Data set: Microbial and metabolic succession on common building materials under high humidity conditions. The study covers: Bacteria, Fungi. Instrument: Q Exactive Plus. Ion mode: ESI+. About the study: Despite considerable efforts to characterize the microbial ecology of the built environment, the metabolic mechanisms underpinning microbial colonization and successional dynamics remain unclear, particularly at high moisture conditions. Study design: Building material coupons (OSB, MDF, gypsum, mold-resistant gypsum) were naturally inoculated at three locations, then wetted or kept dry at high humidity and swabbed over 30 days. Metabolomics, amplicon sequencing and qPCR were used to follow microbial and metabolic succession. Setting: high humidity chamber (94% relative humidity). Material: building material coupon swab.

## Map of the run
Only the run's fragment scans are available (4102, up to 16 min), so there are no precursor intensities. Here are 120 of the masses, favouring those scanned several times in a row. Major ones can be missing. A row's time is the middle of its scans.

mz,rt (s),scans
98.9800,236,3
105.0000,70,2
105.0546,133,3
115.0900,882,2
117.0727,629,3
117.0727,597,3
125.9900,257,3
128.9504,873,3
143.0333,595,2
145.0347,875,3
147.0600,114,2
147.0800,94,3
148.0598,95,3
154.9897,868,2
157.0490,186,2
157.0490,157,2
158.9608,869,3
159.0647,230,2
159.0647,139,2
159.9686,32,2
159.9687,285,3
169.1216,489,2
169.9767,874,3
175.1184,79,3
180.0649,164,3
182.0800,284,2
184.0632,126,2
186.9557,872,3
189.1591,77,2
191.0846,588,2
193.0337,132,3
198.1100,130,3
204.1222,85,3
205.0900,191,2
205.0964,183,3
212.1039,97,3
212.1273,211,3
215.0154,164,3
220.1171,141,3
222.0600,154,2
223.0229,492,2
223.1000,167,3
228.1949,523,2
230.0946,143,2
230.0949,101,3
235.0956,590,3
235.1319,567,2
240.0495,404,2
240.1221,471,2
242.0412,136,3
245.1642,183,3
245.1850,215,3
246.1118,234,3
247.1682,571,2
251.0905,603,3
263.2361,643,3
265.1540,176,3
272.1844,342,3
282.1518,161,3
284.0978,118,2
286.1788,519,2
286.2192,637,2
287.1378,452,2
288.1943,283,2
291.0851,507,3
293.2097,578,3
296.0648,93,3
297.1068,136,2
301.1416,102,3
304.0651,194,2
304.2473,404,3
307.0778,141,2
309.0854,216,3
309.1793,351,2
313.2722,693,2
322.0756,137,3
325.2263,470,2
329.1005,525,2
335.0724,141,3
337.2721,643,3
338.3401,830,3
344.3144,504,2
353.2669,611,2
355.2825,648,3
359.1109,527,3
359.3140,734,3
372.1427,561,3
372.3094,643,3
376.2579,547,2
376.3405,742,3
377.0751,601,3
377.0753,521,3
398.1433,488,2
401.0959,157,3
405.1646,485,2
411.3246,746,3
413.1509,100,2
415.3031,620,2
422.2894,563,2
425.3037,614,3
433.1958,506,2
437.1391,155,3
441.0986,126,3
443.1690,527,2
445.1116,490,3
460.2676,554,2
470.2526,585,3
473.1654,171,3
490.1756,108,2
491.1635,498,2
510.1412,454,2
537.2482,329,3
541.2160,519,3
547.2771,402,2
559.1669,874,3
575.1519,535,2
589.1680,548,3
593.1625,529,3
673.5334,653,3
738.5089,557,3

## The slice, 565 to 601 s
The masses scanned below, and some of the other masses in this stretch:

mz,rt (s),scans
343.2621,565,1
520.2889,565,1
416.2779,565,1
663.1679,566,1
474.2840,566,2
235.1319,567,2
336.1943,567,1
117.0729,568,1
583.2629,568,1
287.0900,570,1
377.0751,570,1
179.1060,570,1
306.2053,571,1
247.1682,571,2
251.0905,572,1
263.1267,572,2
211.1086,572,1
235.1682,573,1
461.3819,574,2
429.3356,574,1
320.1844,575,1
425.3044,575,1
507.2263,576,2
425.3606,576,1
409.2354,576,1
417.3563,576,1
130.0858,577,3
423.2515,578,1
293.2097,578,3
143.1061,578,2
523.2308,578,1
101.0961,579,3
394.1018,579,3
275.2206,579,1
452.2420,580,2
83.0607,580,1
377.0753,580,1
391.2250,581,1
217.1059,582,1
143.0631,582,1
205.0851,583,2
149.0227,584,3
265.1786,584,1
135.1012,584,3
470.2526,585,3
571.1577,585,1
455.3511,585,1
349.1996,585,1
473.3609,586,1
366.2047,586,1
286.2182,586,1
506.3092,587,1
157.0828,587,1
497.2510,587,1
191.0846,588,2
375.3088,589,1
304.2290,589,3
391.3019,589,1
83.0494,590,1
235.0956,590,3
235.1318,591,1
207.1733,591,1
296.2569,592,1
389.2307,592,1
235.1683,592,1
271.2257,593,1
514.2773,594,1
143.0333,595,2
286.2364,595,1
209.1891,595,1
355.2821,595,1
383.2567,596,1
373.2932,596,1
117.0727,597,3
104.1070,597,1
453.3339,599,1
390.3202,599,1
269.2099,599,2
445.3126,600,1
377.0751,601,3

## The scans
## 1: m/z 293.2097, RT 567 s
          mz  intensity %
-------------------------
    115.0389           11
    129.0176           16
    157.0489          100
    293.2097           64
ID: Composition C18H29O3+; not identified further. A better scan would help confirm this. Some main peaks are unassigned, so the spectrum may be mixed.

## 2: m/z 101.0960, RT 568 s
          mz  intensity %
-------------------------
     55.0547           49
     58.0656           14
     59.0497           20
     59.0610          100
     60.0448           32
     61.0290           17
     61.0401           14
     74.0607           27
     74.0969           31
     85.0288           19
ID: Best ion formula, uncertain: C6H13O+. Some main peaks are unassigned, so the spectrum may be mixed.

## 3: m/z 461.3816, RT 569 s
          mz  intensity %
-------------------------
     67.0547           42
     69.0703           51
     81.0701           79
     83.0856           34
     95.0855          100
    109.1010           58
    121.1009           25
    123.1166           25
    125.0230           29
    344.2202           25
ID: Ion C26H53O6+, likely [M+H]+ of C26H52O6; structure open. Estimated probability 0.92.
Annotated peaks:
125.0230 = C6H5O3+
123.1166 = C9H15+
121.1009 = C9H13+
109.1010 = C8H13+
95.0855 = C7H11+
83.0856 = C6H11+
81.0701 = C6H9+
69.0703 = C5H9+
67.0547 = C5H7+
Chance of each structure for C26H52O6 [M+H]+:
CCCCCCCCCC(O)C(O)CCC(O)C(O)CCCCCCCCCCC(=O)O (in silico) 0.09
2,16,17,21-tetrahydroxyhexacosanoic acid, CCCCCC(O)CCCC(O)C(O)CCCCCCCCCCCCCC(O)C(=O)O 0.05
not listed 0.86

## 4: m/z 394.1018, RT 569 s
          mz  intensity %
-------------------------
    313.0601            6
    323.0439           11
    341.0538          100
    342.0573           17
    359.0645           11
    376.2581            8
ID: Tentative formulas, best first: C20H16N3O6+ 0.68. Top candidate: [M+H]+ of C20H15N3O6. Precursor loses H2O + NH3 to 359.0645.

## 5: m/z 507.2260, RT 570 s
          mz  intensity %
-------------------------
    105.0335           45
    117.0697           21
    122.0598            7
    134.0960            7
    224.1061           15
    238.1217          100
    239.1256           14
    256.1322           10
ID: C32H30N2O4, seen as [M+H]+. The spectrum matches Asperphenamate, C(=O)(NC(COC(=O)C(Cc1ccccc1)NC(=O)c1ccccc1)Cc1ccccc1)c1ccccc1 (MSI level 2). Compound class: Organic acids and derivatives > Carboxylic acids and derivatives.
Annotated peaks:
256.1322 = C16H18NO2+
238.1217 = C16H16NO+ (*CC(Cc1ccccc1)NC(=O)c1ccccc1)
224.1061 = C15H14NO+ (*C(Cc1ccccc1)NC(=O)c1ccccc1)
134.0960 = C9H12N+
122.0598 = C7H8NO+ (*NC(=O)c1ccccc1)
117.0697 = C9H9+
105.0335 = C7H5O+ benzoyl

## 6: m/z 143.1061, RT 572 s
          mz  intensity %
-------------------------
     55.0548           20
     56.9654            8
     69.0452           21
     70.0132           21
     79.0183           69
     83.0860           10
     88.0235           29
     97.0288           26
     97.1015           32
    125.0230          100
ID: Ion C8H15O2+, likely [M+H]+ of C8H14O2; structure open. Some main peaks are unassigned, so the spectrum may be mixed.

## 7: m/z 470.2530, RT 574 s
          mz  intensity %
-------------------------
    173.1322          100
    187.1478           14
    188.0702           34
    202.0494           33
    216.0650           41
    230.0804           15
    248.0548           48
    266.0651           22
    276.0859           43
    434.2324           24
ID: Best ion formula, uncertain: C27H36NO6+. Estimated probability 0.81.
Annotated peaks:
434.2324 = C27H32NO4+ loss of 2 H2O
276.0859 = C14H14NO5+
266.0651 = C12H12NO6+
248.0548 = C12H10NO5+
230.0804 = C13H12NO3+
216.0650 = C12H10NO3+
202.0494 = C11H8NO3+
188.0702 = C11H10NO2+
187.1478 = C14H19+
173.1322 = C13H17+

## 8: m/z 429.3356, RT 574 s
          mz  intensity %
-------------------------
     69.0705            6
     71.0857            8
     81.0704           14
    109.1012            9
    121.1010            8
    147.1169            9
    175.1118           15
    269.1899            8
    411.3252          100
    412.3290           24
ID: Composition C28H45O3+; not identified further. Estimated probability 1.00. Likely class: Steroids and steroid derivatives.
Annotated peaks:
411.3252 = C28H43O2+ loss of H2O
269.1899 = C19H25O+
175.1118 = C12H15O+
147.1169 = C11H15+
121.1010 = C9H13+
109.1012 = C8H13+
81.0704 = C6H9+
71.0857 = C5H11+
69.0705 = C5H9+

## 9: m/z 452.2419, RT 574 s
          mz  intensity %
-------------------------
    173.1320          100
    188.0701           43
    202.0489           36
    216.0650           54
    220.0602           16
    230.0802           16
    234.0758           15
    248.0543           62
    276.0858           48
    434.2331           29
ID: Best ion formula, uncertain: C27H34NO5+. Another ion of the same compound would help confirm this. Estimated probability 0.79.
Annotated peaks:
434.2331 = C27H32NO4+ loss of H2O
276.0858 = C14H14NO5+
248.0543 = C12H10NO5+
234.0758 = C12H12NO4+
230.0802 = C13H12NO3+
220.0602 = C11H10NO4+
216.0650 = C12H10NO3+
202.0489 = C11H8NO3+
188.0701 = C11H10NO2+
173.1320 = C13H17+

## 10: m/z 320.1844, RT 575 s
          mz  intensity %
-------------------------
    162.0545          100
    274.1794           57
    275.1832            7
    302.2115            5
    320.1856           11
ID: Ion C18H26NO4+, likely [M+H]+ of C18H25NO4; structure open. Estimated probability 0.71.
Annotated peaks:
320.1856 = C18H26NO4+ (precursor)
274.1794 = C17H24NO2+ loss of CH2O2
162.0545 = C9H8NO2+

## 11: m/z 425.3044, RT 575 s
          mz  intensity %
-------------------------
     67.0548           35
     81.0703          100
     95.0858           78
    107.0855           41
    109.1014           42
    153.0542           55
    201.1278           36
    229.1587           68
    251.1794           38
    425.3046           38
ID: Best ion formula, uncertain: C28H41O3+. A better scan would help confirm this. Estimated probability 0.86.
Annotated peaks:
425.3046 = C28H41O3+ (precursor)
251.1794 = C19H23+
229.1587 = C16H21O+
201.1278 = C14H17O+
153.0542 = C8H9O3+
109.1014 = C8H13+
107.0855 = C8H11+
95.0858 = C7H11+
81.0703 = C6H9+
67.0548 = C5H7+

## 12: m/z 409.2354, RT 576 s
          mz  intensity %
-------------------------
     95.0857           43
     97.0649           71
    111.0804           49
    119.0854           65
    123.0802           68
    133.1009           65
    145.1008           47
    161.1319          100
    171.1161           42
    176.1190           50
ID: Best ion formula, uncertain: C26H33O4+. A better scan would help confirm this. Estimated probability 0.76.
Annotated peaks:
176.1190 = C12H16O+•
171.1161 = C13H15+
161.1319 = C12H17+
145.1008 = C11H13+
133.1009 = C10H13+
123.0802 = C8H11O+
119.0854 = C9H11+
111.0804 = C7H11O+
97.0649 = C6H9O+
95.0857 = C7H11+

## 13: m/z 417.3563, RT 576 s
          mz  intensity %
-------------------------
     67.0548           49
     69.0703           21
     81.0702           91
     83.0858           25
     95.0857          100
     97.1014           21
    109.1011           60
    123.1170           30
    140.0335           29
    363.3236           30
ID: Ion C24H49O5+, likely [M+H]+ of C24H48O5; structure open. Estimated probability 0.82.
Annotated peaks:
363.3236 = C24H43O2+ loss of 3 H2O
123.1170 = C9H15+
109.1011 = C8H13+
97.1014 = C7H13+
95.0857 = C7H11+
83.0858 = C6H11+
81.0702 = C6H9+
69.0703 = C5H9+
67.0548 = C5H7+

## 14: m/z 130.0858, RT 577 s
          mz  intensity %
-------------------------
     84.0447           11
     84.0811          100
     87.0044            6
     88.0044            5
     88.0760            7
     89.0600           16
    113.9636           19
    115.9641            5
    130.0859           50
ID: Ion C6H12NO2+, likely [M+H]+ of C6H11NO2; structure open. Estimated probability 0.98. Likely class: Carboxylic acids and derivatives.
Annotated peaks:
130.0859 = C6H12NO2+ (precursor)
89.0600 = C4H9O2+ loss of C2H3N
88.0760 = C4H10NO+ loss of C2H2O
84.0811 = C5H10N+ loss of CH2O2
84.0447 = C4H6NO+ loss of C2H6O
Chance of each structure for C6H11NO2 [M+H]+:
Pipecolic acid, O=C(O)C1CCCCN1 0.19
cycloleucine, NC1(C(=O)O)CCCC1 0.07
N-Methyl-L-proline, CN1CCCC1C(=O)O 0.04
2-iminohexanoic acid, CCCCC(=N)C(=O)O 0.04
not listed 0.66

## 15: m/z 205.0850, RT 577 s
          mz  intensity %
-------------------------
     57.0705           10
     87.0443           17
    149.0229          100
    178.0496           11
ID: Composition C12H13O3+; not identified further. Estimated probability 1.00.
Annotated peaks:
149.0229 = C8H5O3+ loss of C4H8
87.0443 = C4H7O2+
57.0705 = C4H9+

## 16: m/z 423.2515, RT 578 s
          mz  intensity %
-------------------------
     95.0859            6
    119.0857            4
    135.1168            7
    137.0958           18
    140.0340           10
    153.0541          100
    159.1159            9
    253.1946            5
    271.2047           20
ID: Ion C27H35O4+, likely [M+H]+ of C27H34O4; structure open. Estimated probability 0.73.
Annotated peaks:
271.2047 = C19H27O+
253.1946 = C19H25+
159.1159 = C12H15+
153.0541 = C8H9O3+
137.0958 = C9H13O+
135.1168 = C10H15+
119.0857 = C9H11+
95.0859 = C7H11+

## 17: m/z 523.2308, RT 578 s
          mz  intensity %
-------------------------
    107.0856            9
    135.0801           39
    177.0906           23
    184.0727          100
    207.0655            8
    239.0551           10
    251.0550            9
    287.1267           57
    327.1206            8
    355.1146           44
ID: Small ions: 135.0801 C9H11O+, 107.0856 C8H11+.

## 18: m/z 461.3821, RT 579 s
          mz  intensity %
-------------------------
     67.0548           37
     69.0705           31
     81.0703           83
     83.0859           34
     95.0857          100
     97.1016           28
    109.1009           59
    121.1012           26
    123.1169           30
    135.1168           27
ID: Ion C26H53O6+, likely [M+H]+ of C26H52O6; structure open. Estimated probability 0.93.
Annotated peaks:
135.1168 = C10H15+
123.1169 = C9H15+
121.1012 = C9H13+
109.1009 = C8H13+
97.1016 = C7H13+
95.0857 = C7H11+
83.0859 = C6H11+
81.0703 = C6H9+
69.0705 = C5H9+
67.0548 = C5H7+
Chance of each structure for C26H52O6 [M+H]+:
CCCCCCCCCC(O)C(O)CCC(O)C(O)CCCCCCCCCCC(=O)O (in silico) 0.09
2,16,17,21-tetrahydroxyhexacosanoic acid, CCCCCC(O)CCCC(O)C(O)CCCCCCCCCCCCCC(O)C(=O)O 0.05
not listed 0.86

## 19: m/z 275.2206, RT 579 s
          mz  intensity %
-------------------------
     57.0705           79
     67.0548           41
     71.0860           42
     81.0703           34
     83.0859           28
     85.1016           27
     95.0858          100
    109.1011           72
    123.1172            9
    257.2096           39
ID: [M+H]+ of MG 12:0, C15H30O4. Estimated probability 0.94.
Annotated peaks:
257.2096 = C15H29O3+ loss of H2O
123.1172 = C9H15+
109.1011 = C8H13+
95.0858 = C7H11+
85.1016 = C6H13+
83.0859 = C6H11+
81.0703 = C6H9+
71.0860 = C5H11+
67.0548 = C5H7+
57.0705 = C4H9+

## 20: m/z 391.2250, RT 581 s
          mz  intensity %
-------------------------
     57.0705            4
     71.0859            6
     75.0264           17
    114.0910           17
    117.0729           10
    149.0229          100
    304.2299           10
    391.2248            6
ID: Best ion formula, uncertain: C24H32NaO3+. Estimated probability 0.70.
Annotated peaks:
391.2248 = C24H32NaO3+ (precursor)
149.0229 = C8H5O3+
71.0859 = C5H11+
57.0705 = C4H9+

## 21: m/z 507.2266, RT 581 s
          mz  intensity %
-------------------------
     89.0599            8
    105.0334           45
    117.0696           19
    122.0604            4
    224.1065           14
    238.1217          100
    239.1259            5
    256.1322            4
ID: Neutral formula C32H30N2O4 ([M+H]+); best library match Asperphenamate, SMILES O=C(NC(COC(=O)C(Cc1ccccc1)NC(=O)c1ccccc1)Cc1ccccc1)c1ccccc1. Belongs to Organic acids and derivatives / Carboxylic acids and derivatives.
Annotated peaks:
256.1322 = C16H18NO2+
238.1217 = C16H16NO+ (*CC(Cc1ccccc1)NC(=O)c1ccccc1)
224.1065 = C15H14NO+ (*C(Cc1ccccc1)NC(=O)c1ccccc1)
122.0604 = C7H8NO+ (*NC(=O)c1ccccc1)
117.0696 = C9H9+
105.0334 = C7H5O+ benzoyl

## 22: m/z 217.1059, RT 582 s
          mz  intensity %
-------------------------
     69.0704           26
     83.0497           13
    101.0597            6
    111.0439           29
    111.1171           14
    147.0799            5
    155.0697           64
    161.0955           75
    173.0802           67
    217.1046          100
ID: Small ions: 111.1171 C8H15+, 111.0439 C6H7O2+, 101.0597 C5H9O2+, 83.0497 C5H7O+, 69.0704 C5H9+.

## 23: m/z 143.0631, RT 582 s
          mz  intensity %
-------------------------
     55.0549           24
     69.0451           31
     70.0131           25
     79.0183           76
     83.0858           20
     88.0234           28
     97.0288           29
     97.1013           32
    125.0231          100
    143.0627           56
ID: Best ion formula, uncertain: C6H11N2S+. This spectrum alone may not be enough to confirm it. Some main peaks are unassigned, so the spectrum may be mixed.

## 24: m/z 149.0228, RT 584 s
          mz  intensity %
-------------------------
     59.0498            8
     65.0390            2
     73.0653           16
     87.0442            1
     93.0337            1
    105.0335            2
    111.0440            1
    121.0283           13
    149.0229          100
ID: Composition C8H5O3+; not identified further.

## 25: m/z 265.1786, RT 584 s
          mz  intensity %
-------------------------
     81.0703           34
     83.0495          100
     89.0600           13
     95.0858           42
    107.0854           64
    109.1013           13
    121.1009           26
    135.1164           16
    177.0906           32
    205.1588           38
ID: Ion C16H25O3+, likely [M+H]+ of C16H24O3; structure open. Estimated probability 0.82.
Annotated peaks:
205.1588 = C14H21O+ loss of C2H4O2
177.0906 = C11H13O2+ loss of C5H12O
135.1164 = C10H15+
121.1009 = C9H13+
109.1013 = C8H13+
107.0854 = C8H11+
95.0858 = C7H11+
83.0495 = C5H7O+
81.0703 = C6H9+
Chance of each structure for C16H24O3 [M+H]+:
Dehydrojuvabione, COC(=O)C1=CCC(C(C)CC(=O)C=C(C)C)CC1 0.47
CC=C(C)C(=O)C1C(C)=CC(OC(C)=O)CC1(C)C 0.04
not listed 0.49

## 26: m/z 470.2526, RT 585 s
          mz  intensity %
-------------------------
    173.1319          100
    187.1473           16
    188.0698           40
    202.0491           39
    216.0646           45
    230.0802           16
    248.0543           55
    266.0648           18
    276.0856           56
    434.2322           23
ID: Ion C27H36NO6+, likely [M+H]+ of C27H35NO6; structure open. Estimated probability 0.81.
Annotated peaks:
434.2322 = C27H32NO4+ loss of 2 H2O
276.0856 = C14H14NO5+
266.0648 = C12H12NO6+
248.0543 = C12H10NO5+
230.0802 = C13H12NO3+
216.0646 = C12H10NO3+
202.0491 = C11H8NO3+
188.0698 = C11H10NO2+
187.1473 = C14H19+
173.1319 = C13H17+

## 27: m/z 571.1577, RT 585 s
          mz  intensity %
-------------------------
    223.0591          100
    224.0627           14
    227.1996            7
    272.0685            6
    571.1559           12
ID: Composition C32H27O10+; not identified further. Estimated probability 0.94. Likely class: Naphthopyrans. A better scan would help confirm this.
Annotated peaks:
571.1559 = C32H27O10+ (precursor)
223.0591 = C11H11O5+

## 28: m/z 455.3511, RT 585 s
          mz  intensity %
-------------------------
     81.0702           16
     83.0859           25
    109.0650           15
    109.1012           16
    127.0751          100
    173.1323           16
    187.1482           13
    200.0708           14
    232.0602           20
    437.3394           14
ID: Composition C30H47O3+; not identified further. Estimated probability 0.99.
Annotated peaks:
437.3394 = C30H45O2+ loss of H2O
187.1482 = C14H19+
173.1323 = C13H17+
127.0751 = C7H11O2+
109.1012 = C8H13+
109.0650 = C7H9O+
83.0859 = C6H11+
81.0702 = C6H9+

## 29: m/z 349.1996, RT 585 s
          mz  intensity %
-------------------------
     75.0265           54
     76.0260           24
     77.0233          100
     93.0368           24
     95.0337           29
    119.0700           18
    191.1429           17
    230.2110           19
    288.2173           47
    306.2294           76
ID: Best ion formula, uncertain: C20H29O5+. Some main peaks are unassigned, so the spectrum may be mixed.

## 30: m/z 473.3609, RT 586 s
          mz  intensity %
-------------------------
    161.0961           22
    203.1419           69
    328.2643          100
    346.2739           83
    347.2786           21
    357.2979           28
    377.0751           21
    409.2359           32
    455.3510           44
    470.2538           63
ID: Composition C30H49O4+; not identified further. Some main peaks are unassigned, so the spectrum may be mixed.

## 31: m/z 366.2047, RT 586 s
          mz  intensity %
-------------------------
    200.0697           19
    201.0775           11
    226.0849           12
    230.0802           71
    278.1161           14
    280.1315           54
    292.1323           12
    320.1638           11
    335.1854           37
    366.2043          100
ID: Tentatively Leporin A, CC=CC1Oc2c(-c3ccccc3)cn(OC)c(=O)c2C2C(C)CCCC12 or a related isomer (C23H27NO3, [M+H]+). Estimated probability 0.51.
Annotated peaks:
366.2043 = C23H28NO3+ (precursor)
320.1638 = C21H22NO2+ loss of C2H6O
292.1323 = C19H18NO2+ loss of C4H10O
280.1315 = C18H18NO2+ loss of C5H10O
278.1161 = C18H16NO2+ loss of C5H12O
230.0802 = C13H12NO3+
226.0849 = C14H12NO2+
201.0775 = C12H11NO2+•
200.0697 = C12H10NO2+
Chance of each structure for C23H27NO3 [M+H]+:
Leporin A, CC=CC1Oc2c(-c3ccccc3)cn(OC)c(=O)c2C2C(C)CCCC12 0.31
CC=CC1Oc2c(-c3ccccc3)cn(OC)c(=O)c2C2CC(C)CCC12 0.04
C=CC1(C)CC(C)=CC(C)C1c1c(O)c(-c2ccccc2)cn(OC)c1=O (in silico) 0.03
not listed 0.62

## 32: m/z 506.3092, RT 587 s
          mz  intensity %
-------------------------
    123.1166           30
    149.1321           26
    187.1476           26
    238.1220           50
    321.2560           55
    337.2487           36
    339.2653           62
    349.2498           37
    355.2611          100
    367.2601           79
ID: Best ion formula, uncertain: C28H44NO7+. Another ion of the same compound would help confirm this. Estimated probability 0.52.
Annotated peaks:
355.2611 = C24H35O2+
321.2560 = C24H33+
238.1220 = C16H16NO+
187.1476 = C14H19+
149.1321 = C11H17+
123.1166 = C9H15+

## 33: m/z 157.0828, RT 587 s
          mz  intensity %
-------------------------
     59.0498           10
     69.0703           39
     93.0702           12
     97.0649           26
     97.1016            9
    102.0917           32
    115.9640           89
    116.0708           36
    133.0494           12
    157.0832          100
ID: Best ion formula, uncertain: C6H14NaO3+. Another ion of the same compound would help confirm this. Some main peaks are unassigned, so the spectrum may be mixed.

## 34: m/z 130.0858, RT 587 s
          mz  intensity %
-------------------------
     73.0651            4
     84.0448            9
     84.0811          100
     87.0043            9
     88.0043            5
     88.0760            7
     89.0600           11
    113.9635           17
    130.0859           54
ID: Ion C6H12NO2+, likely [M+H]+ of C6H11NO2; structure open. Estimated probability 0.98. Likely class: Carboxylic acids and derivatives.
Annotated peaks:
130.0859 = C6H12NO2+ (precursor)
89.0600 = C4H9O2+ loss of C2H3N
88.0760 = C4H10NO+ loss of C2H2O
84.0811 = C5H10N+ loss of CH2O2
84.0448 = C4H6NO+ loss of C2H6O
73.0651 = C4H9O+ loss of C2H3NO
Chance of each structure for C6H11NO2 [M+H]+:
Pipecolic acid, O=C(O)C1CCCCN1 0.19
cycloleucine, NC1(C(=O)O)CCCC1 0.07
N-Methyl-L-proline, CN1CCCC1C(=O)O 0.04
2-iminohexanoic acid, CCCCC(=N)C(=O)O 0.04
not listed 0.66

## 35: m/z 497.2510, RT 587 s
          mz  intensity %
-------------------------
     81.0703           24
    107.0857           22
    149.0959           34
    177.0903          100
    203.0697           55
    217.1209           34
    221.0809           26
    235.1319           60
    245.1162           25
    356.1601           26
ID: Best ion formula, uncertain: C29H37O7+. Estimated probability 0.78.
Annotated peaks:
356.1601 = C21H24O5+•
245.1162 = C15H17O3+
235.1319 = C14H19O3+
221.0809 = C12H13O4+
203.0697 = C12H11O3+
177.0903 = C11H13O2+
149.0959 = C10H13O+
107.0857 = C8H11+
81.0703 = C6H9+

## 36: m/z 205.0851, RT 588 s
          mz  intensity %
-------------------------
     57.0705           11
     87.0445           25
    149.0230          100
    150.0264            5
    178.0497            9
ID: Composition C12H13O3+; not identified further. Estimated probability 1.00.
Annotated peaks:
149.0230 = C8H5O3+ loss of C4H8
87.0445 = C4H7O2+
57.0705 = C4H9+

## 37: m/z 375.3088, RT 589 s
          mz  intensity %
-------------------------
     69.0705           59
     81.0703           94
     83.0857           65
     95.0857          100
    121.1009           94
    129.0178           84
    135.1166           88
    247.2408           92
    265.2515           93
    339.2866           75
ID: Probably MG 18:0;O, C21H42O5, as [M+H]+. Estimated probability 0.86.
Annotated peaks:
265.2515 = C18H33O+
247.2408 = C18H31+
135.1166 = C10H15+
121.1009 = C9H13+
95.0857 = C7H11+
83.0857 = C6H11+
81.0703 = C6H9+
69.0705 = C5H9+

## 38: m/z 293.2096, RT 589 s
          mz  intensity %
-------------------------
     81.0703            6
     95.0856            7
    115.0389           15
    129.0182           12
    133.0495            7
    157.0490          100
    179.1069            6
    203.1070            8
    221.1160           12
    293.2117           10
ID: Composition C18H29O3+; not identified further. A better scan would help confirm this. Some main peaks are unassigned, so the spectrum may be mixed.

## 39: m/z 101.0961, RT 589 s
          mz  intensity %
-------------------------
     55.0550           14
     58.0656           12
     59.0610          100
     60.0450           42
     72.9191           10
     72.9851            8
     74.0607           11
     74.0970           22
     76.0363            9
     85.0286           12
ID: Best ion formula, uncertain: C6H13O+. A better scan would help confirm this. Some main peaks are unassigned, so the spectrum may be mixed.

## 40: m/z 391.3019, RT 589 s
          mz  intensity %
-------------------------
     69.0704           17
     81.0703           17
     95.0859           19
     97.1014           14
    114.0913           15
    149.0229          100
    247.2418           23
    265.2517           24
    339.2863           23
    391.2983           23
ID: Small ions: 114.0913 C6H12NO+, 97.1014 C7H13+, 95.0859 C7H11+, 81.0703 C6H9+, 69.0704 C5H9+.

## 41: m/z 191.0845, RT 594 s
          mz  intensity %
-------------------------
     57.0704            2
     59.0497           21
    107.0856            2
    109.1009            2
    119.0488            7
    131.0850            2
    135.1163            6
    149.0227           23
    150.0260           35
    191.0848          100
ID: Small ions: 109.1009 C8H13+, 59.0497 C3H7O+, 57.0704 C4H9+.

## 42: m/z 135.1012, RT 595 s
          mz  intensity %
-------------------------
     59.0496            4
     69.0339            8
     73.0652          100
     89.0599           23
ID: Likely 2-(2-Ethoxyethoxy)ethanol, CCOCCOCCO (C6H14O3, [M+H]+). Estimated probability 0.80. Likely class: Organooxygen compounds.
Annotated peaks:
89.0599 = C4H9O2+ loss of C2H6O
73.0652 = C4H9O+ (*CCOCC)
69.0339 = C4H5O+
59.0496 = C3H7O+ loss of C3H8O2
Chance of each structure for C6H14O3 [M+H]+:
2-(2-Ethoxyethoxy)ethanol, CCOCCOCCO 0.80
not listed 0.20

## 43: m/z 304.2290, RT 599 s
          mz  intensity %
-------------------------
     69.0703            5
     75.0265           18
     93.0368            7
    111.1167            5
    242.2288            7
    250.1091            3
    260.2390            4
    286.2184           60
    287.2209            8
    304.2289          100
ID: Tentative formulas, best first: C16H34NO2S+ 0.52. Top candidate: [M+H]+ of C16H33NO2S. If C16H34NO2S+: fragment formulas: 286.2184 C16H32NOS+, 260.2390 C15H34NS+, 111.1167 C8H15+, 93.0368 C3H9OS+, 75.0265 C3H7S+, 69.0703 C5H9+. Precursor loses H2O to 286.2184.

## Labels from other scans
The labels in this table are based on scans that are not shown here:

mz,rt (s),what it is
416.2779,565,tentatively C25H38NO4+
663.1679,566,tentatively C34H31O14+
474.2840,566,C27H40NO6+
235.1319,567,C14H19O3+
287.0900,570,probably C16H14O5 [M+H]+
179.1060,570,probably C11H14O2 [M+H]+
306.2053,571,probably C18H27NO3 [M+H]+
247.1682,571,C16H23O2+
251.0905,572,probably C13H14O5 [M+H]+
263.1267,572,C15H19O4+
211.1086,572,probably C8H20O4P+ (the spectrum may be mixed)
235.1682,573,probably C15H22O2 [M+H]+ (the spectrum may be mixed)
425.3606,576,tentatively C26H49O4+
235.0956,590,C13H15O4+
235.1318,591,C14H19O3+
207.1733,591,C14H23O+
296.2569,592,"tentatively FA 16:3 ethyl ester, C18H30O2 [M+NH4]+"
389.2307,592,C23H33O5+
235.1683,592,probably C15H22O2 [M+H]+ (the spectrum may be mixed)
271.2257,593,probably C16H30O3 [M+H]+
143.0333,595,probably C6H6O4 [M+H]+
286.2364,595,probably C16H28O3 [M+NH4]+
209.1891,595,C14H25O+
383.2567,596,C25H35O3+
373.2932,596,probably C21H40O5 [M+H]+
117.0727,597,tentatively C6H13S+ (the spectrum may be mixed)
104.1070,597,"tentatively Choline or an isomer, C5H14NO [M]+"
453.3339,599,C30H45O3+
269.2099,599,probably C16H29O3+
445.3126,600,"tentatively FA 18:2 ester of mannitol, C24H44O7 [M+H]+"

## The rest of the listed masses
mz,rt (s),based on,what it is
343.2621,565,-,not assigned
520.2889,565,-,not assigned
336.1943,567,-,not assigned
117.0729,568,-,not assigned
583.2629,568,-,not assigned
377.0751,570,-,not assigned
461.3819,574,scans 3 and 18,probably C26H52O6 [M+H]+
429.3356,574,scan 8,C28H45O3+
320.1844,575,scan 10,probably C18H25NO4 [M+H]+
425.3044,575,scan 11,tentatively C28H41O3+
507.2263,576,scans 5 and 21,"putatively Asperphenamate, C32H30N2O4 [M+H]+"
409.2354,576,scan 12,tentatively C26H33O4+
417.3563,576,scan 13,probably C24H48O5 [M+H]+
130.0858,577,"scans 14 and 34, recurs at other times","probably C6H11NO2 [M+H]+ (perhaps background, or a peak's tail)"
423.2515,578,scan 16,probably C27H34O4 [M+H]+
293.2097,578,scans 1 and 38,probably C18H29O3+ (the spectrum may be mixed)
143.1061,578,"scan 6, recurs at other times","probably C8H14O2 [M+H]+ (the spectrum may be mixed) (perhaps background, or a peak's tail)"
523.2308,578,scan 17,not assigned
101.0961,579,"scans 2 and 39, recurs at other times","tentatively C6H13O+ (the spectrum may be mixed) (perhaps background, or a peak's tail)"
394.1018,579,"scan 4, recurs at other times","not assigned (perhaps background, or a peak's tail)"
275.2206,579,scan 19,"MG 12:0, C15H30O4 [M+H]+"
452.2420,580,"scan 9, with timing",probably [M+H-H2O]+ of the molecule that gives 470.2526 (C27H35NO6)
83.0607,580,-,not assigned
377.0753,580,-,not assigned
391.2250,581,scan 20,tentatively C24H32NaO3+
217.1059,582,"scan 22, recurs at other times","not assigned (perhaps background, or a peak's tail)"
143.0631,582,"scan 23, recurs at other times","tentatively C6H11N2S+ (the spectrum may be mixed) (perhaps background, or a peak's tail)"
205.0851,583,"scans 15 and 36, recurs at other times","C12H13O3+ (perhaps background, or a peak's tail)"
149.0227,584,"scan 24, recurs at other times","probably C8H5O3+ (perhaps background, or a peak's tail)"
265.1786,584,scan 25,probably C16H24O3 [M+H]+
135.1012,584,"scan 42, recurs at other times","likely 2-(2-Ethoxyethoxy)ethanol, C6H14O3 [M+H]+, usually a lab contaminant (perhaps background, or a peak's tail)"
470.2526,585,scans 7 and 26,probably C27H35NO6 [M+H]+
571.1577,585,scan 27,probably C32H27O10+
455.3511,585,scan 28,C30H47O3+
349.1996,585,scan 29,tentatively C20H29O5+ (the spectrum may be mixed)
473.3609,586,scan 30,probably C30H49O4+ (the spectrum may be mixed)
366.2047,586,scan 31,"tentatively Leporin A or an isomer, C23H27NO3 [M+H]+"
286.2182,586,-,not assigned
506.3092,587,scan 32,tentatively C28H44NO7+
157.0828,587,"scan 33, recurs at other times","tentatively C6H14NaO3+ (the spectrum may be mixed) (perhaps background, or a peak's tail)"
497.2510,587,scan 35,tentatively C29H37O7+
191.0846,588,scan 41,not assigned
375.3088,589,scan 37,"likely MG 18:0;O, C21H42O5 [M+H]+"
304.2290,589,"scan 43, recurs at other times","not assigned (perhaps background, or a peak's tail)"
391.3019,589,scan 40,not assigned
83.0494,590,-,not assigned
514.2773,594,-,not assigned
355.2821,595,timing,probably [M+H-H2O]+ of the molecule that gives 373.2932 (C21H40O5)
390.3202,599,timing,probably [M+NH4]+ of the molecule that gives 373.2932 (C21H40O5)
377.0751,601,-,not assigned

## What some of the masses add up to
- At 585 s, 2 masses probably come from one molecule, C27H35NO6: 470.2526 [M+H]+ and 452.2420 [M+H-H2O]+.
- At 596 s, 3 masses probably come from one molecule, C21H40O5: 373.2932 [M+H]+, 390.3202 [M+NH4]+ and 355.2821 [M+H-H2O]+.